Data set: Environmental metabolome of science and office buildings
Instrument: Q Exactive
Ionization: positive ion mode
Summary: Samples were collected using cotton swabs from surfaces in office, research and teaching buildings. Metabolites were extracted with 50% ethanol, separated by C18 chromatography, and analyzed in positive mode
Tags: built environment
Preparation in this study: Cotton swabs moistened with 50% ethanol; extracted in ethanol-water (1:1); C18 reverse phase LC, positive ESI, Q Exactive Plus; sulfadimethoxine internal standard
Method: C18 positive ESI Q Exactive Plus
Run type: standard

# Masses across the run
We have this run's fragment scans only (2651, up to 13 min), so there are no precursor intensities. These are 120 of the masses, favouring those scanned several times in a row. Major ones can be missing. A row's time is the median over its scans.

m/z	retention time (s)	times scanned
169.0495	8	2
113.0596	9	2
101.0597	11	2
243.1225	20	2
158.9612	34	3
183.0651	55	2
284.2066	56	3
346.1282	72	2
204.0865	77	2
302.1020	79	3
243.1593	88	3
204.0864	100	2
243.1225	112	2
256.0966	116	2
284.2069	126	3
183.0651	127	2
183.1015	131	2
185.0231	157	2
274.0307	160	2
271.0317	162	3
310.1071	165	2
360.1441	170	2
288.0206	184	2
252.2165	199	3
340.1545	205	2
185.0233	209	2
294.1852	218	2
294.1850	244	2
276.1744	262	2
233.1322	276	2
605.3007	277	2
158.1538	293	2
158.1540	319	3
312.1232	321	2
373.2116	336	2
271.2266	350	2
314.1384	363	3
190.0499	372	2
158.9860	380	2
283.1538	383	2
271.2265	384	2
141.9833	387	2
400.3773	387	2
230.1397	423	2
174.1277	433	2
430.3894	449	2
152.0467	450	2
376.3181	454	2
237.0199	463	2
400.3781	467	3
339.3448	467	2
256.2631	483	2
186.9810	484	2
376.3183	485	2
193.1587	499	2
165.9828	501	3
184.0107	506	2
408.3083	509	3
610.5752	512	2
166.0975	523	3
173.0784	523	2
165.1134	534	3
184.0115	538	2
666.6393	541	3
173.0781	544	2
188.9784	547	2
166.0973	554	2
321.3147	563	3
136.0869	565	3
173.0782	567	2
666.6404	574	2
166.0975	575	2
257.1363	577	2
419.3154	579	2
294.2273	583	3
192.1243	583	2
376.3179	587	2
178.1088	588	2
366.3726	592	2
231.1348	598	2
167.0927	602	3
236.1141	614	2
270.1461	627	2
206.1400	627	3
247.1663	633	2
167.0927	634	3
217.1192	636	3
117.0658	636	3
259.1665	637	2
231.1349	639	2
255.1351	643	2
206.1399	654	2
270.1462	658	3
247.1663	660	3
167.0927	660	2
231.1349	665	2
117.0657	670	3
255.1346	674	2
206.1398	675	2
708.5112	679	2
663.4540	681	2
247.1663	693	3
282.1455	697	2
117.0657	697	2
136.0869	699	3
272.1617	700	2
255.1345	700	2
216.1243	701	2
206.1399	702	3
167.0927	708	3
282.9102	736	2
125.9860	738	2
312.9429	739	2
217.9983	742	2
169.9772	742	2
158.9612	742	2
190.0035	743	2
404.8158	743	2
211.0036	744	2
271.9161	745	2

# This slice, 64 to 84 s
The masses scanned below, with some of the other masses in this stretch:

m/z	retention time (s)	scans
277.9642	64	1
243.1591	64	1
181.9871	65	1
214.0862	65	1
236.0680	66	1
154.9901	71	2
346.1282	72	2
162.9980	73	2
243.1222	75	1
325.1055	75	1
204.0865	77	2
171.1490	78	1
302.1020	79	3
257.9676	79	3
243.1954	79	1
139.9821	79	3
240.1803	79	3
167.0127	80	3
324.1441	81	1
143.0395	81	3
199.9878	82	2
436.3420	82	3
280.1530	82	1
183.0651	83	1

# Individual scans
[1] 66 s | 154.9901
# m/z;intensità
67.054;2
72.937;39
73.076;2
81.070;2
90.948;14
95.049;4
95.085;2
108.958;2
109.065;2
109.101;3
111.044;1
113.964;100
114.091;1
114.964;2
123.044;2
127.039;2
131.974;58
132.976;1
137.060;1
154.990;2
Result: Reads as inorganic or metal-containing ion. Estimated probability 0.80.

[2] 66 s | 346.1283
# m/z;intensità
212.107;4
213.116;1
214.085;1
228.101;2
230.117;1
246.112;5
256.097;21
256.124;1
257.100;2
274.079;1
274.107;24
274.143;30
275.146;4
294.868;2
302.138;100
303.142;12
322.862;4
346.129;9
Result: Composition C18H20NO6+; not identified further. Estimated probability 0.97.
Assigned peaks:
- m/z 346.129 precursor
- m/z 302.138 C17H20NO4+ loss of CO2
- m/z 274.143 C16H20NO3+ loss of C2O3
- m/z 274.107 C15H16NO4+ loss of C3H4O2
- m/z 256.097 C15H14NO3+ loss of C3H6O3
- m/z 246.112 C14H16NO3+
- m/z 212.107 C14H14NO+

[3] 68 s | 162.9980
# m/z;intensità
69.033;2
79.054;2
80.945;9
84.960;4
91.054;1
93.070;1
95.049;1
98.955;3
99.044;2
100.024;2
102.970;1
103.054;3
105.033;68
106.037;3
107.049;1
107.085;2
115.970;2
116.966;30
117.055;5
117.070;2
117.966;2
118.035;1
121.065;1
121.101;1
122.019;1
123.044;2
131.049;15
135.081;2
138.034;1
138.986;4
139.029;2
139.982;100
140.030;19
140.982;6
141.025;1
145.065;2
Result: Reads as inorganic or metal-containing ion. This scan alone may not settle the call. Estimated probability 0.78.

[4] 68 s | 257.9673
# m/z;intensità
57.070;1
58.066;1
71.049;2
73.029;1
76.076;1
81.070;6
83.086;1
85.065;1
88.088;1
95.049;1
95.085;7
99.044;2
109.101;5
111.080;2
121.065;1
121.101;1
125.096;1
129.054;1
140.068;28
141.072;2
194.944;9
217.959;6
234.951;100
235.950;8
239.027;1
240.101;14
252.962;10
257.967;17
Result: Unknown.

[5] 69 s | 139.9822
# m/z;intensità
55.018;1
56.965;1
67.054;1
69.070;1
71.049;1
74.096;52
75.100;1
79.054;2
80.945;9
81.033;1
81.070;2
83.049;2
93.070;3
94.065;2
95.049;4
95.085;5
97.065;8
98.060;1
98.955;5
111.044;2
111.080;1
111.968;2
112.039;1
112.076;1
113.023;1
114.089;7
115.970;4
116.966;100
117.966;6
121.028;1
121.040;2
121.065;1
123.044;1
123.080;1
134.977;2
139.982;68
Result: Reads as inorganic or metal-containing ion. This scan alone may not settle the call. Estimated probability 0.78.

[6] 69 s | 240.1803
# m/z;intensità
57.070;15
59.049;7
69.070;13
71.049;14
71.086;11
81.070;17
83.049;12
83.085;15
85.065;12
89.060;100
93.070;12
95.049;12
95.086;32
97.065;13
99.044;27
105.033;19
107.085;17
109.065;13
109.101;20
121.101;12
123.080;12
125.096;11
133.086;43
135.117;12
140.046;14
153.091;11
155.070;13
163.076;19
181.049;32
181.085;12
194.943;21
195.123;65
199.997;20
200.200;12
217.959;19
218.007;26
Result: Likely formula C10H22O5 ([M+NH4]+, ion C10H26NO5+). This scan alone may not settle the call. Estimated probability 0.81.
Assigned peaks:
- m/z 195.123 C8H19O5+ loss of C2H7N
- m/z 125.096 C8H13O+
- m/z 123.080 C8H11O+
- m/z 121.101 C9H13+
- m/z 109.101 C8H13+
- m/z 109.065 C7H9O+
- m/z 107.085 C8H11+
- m/z 99.044 C5H7O2+
- m/z 97.065 C6H9O+
- m/z 95.086 C7H11+
- m/z 95.049 C6H7O+
- m/z 93.070 C7H9+
- m/z 89.060 C4H9O2+
- m/z 85.065 C5H9O+
- m/z 83.085 C6H11+
- m/z 83.049 C5H7O+
- m/z 81.070 C6H9+
- m/z 71.086 C5H11+
- m/z 71.049 C4H7O+
- m/z 69.070 C5H9+
- m/z 59.049 C3H7O+
- m/z 57.070 C4H9+

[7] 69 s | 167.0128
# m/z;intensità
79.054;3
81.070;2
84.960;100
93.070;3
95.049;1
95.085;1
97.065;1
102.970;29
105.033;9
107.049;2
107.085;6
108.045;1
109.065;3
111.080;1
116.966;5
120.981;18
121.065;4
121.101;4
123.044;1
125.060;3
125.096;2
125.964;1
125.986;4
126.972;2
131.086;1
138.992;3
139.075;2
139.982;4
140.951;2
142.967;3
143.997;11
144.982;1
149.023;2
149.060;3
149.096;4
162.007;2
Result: Reads as inorganic or metal-containing ion. Estimated probability 0.80.

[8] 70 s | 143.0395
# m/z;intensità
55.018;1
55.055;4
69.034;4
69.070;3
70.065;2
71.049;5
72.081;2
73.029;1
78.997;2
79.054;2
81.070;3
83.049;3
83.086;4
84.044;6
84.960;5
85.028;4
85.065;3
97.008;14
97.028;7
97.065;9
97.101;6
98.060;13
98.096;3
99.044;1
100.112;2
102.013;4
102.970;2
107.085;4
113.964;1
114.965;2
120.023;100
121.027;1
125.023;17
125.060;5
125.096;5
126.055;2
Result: Fragments with one fitting formula: 98.060 C5H8NO+, 97.065 C6H9O+, 84.044 C4H6NO+, 71.049 C4H7O+.

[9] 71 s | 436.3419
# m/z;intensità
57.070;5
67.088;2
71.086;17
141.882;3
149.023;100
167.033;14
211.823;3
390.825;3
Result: Likely formula C26H42O4 ([M+NH4]+, ion C26H46NO4+). Estimated probability 0.93. Likely class: Benzene and substituted derivatives.
Candidates for C26H42O4 [M+NH4]+, with the chance of each:
- 0.11 Dinonyl phthalate, CCCCCCCCCOC(=O)c1ccccc1C(=O)OCCCCCCCCC
- 0.05 Octyl decyl phthalate, CCCCCCCCCCOC(=O)c1ccccc1C(=O)OCCCCCCCC
- 0.04 1-O-heptyl 2-O-undecyl benzene-1,2-dicarboxylate, CCCCCCCCCCCOC(=O)c1ccccc1C(=O)OCCCCCCC
- 0.03 bis(2-ethylheptyl) benzene-1,2-dicarboxylate, CCCCCC(CC)COC(=O)c1ccccc1C(=O)OCC(CC)CCCCC
- 0.77 something else
Assigned peaks:
- m/z 167.033 C8H7O4+
- m/z 149.023 C8H5O3+
- m/z 71.086 C5H11+
- m/z 57.070 C4H9+

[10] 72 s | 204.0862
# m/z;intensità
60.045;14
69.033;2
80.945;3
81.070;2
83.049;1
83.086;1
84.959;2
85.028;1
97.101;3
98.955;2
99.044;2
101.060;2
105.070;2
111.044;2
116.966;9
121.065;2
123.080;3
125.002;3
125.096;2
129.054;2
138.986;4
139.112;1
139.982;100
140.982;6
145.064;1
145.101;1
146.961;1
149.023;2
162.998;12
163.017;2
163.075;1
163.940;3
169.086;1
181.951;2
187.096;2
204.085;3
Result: Tentative composition C8H14NO5+. This scan alone may not settle the call. Some main peaks are unassigned, so the spectrum may be mixed.

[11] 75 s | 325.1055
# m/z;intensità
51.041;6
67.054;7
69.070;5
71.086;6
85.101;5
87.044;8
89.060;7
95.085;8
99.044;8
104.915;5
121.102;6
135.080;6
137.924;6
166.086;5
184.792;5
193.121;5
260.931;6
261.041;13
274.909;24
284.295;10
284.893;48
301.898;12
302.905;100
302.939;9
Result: Tentative composition C17H18NaO5+. This ion alone may not settle the call. Some main peaks are unassigned, so the spectrum may be mixed.

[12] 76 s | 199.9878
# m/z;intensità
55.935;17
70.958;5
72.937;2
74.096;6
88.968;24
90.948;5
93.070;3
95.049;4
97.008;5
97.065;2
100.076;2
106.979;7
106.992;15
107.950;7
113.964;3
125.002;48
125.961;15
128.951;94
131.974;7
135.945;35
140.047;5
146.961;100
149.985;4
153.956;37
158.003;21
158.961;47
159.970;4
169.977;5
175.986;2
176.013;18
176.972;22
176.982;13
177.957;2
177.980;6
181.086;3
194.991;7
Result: Likely iron adduct ion: FeC5H8N2O3+. Estimated probability 0.95.

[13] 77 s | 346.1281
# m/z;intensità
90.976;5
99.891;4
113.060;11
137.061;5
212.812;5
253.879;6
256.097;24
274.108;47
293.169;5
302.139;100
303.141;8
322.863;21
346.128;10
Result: Composition C18H20NO6+; not identified further. This scan alone may not settle the call. Estimated probability 0.95.
Assigned peaks:
- m/z 346.128 precursor
- m/z 302.139 C17H20NO4+ loss of CO2
- m/z 274.108 C15H16NO4+ loss of C3H4O2
- m/z 256.097 C15H14NO3+ loss of C3H6O3
- m/z 113.060 C6H9O2+

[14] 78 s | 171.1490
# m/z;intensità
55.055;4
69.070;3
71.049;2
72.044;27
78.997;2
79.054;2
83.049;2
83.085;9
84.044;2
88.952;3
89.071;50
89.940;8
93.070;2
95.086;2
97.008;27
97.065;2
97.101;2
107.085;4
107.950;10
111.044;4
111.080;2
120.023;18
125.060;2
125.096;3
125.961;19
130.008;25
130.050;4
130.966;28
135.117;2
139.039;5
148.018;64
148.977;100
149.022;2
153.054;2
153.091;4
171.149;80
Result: Tentative composition C9H19N2O+. Some main peaks are unassigned, so the spectrum may be mixed.

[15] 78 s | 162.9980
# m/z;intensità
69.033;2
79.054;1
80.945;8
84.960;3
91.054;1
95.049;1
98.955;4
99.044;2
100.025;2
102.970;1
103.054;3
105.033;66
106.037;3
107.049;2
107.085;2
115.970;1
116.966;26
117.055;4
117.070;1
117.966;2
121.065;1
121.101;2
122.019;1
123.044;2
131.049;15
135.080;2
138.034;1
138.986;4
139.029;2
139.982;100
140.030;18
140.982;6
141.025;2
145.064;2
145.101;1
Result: Reads as inorganic or metal-containing ion. This scan alone may not settle the call. Estimated probability 0.78.

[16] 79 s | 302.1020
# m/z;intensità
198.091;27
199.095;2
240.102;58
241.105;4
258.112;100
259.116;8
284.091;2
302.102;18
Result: Best formula C16H15NO5 as [M+H]+; not identified further.
Assigned peaks:
- m/z 302.102 precursor
- m/z 258.112 C15H16NO3+ loss of CO2
- m/z 240.102 C15H14NO2+ loss of CH2O3
- m/z 198.091 C13H12NO+

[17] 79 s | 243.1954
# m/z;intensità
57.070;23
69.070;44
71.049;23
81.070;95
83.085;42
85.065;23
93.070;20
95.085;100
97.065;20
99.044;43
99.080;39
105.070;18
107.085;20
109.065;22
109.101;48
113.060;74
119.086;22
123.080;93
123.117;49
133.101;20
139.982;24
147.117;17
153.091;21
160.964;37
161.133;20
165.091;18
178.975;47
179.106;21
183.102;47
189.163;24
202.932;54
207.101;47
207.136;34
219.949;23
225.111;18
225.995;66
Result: Likely formula C14H26O3 ([M+H]+, ion C14H27O3+). Estimated probability 0.83.
Assigned peaks:
- m/z 189.163 C14H21+ loss of 3 H2O
- m/z 161.133 C12H17+
- m/z 147.117 C11H15+
- m/z 133.101 C10H13+
- m/z 123.117 C9H15+
- m/z 123.080 C8H11O+
- m/z 119.086 C9H11+
- m/z 113.060 C6H9O2+
- m/z 109.101 C8H13+
- m/z 109.065 C7H9O+
- m/z 107.085 C8H11+
- m/z 105.070 C8H9+
- m/z 99.080 C6H11O+
- m/z 99.044 C5H7O2+
- m/z 97.065 C6H9O+
- m/z 95.085 C7H11+
- m/z 93.070 C7H9+
- m/z 85.065 C5H9O+
- m/z 83.085 C6H11+
- m/z 81.070 C6H9+
- m/z 71.049 C4H7O+
- m/z 69.070 C5H9+
- m/z 57.070 C4H9+

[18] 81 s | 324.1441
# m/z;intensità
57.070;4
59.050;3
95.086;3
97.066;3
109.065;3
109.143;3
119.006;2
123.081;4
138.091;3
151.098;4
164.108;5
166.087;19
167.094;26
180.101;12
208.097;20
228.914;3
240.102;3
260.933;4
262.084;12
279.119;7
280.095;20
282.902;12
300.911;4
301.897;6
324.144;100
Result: Tentative composition C16H22NO6+. Estimated probability 0.79.
Assigned peaks:
- m/z 324.144 precursor
- m/z 280.095 C14H16O6+•
- m/z 262.084 C14H14O5+•
- m/z 240.102 C15H14NO2+
- m/z 208.097 C11H14NO3+
- m/z 180.101 C10H14NO2+
- m/z 167.094 C9H13NO2+•
- m/z 166.087 C9H12NO2+
- m/z 164.108 C10H14NO+
- m/z 151.098 C9H13NO+•
- m/z 138.091 C8H12NO+
- m/z 123.081 C8H11O+
- m/z 109.065 C7H9O+
- m/z 95.086 C7H11+
- m/z 59.050 C3H7O+
- m/z 57.070 C4H9+

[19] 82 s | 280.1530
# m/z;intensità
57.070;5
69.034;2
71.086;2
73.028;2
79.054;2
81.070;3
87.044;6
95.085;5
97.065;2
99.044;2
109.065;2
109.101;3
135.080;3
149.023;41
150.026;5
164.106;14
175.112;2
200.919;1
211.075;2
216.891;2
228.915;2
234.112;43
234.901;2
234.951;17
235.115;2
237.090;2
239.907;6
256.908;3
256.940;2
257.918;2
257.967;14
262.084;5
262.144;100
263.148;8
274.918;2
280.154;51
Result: Composition C15H22NO4+; not identified further. Estimated probability 1.00.
Assigned peaks:
- m/z 280.154 precursor
- m/z 262.144 C15H20NO3+ loss of H2O
- m/z 234.112 C13H16NO3+ loss of C2H6O
- m/z 164.106 C10H14NO+
- m/z 149.023 C8H5O3+
- m/z 95.085 C7H11+
- m/z 87.044 C4H7O2+
- m/z 57.070 C4H9+

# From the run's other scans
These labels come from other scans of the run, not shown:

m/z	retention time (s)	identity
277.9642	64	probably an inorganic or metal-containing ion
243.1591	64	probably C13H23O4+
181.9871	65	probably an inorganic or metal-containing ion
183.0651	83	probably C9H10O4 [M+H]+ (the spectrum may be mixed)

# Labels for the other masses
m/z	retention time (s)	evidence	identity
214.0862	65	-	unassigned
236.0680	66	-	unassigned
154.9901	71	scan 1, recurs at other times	probably an inorganic or metal-containing ion (perhaps background, or a peak's tail)
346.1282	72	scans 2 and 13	C18H20NO6+
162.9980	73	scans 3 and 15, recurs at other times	probably an inorganic or metal-containing ion (perhaps background, or a peak's tail)
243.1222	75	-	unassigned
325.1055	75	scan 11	tentatively C17H18NaO5+ (the spectrum may be mixed)
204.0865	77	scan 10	tentatively C8H14NO5+ (the spectrum may be mixed)
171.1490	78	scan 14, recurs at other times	tentatively C9H19N2O+ (the spectrum may be mixed) (perhaps background, or a peak's tail)
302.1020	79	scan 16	probably C16H15NO5 [M+H]+
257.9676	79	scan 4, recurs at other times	unassigned (perhaps background, or a peak's tail)
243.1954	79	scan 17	probably C14H26O3 [M+H]+
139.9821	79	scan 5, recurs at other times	probably an inorganic or metal-containing ion (perhaps background, or a peak's tail)
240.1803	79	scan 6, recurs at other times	probably C10H22O5 [M+NH4]+ (perhaps background, or a peak's tail)
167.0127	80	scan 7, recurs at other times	probably an inorganic or metal-containing ion (perhaps background, or a peak's tail)
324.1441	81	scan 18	tentatively C16H22NO6+
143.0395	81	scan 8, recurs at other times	unassigned (perhaps background, or a peak's tail)
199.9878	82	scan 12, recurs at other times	probably an iron adduct ion (perhaps background, or a peak's tail)
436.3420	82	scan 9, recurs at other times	probably C26H42O4 [M+NH4]+ (perhaps background, or a peak's tail)
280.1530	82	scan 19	C15H22NO4+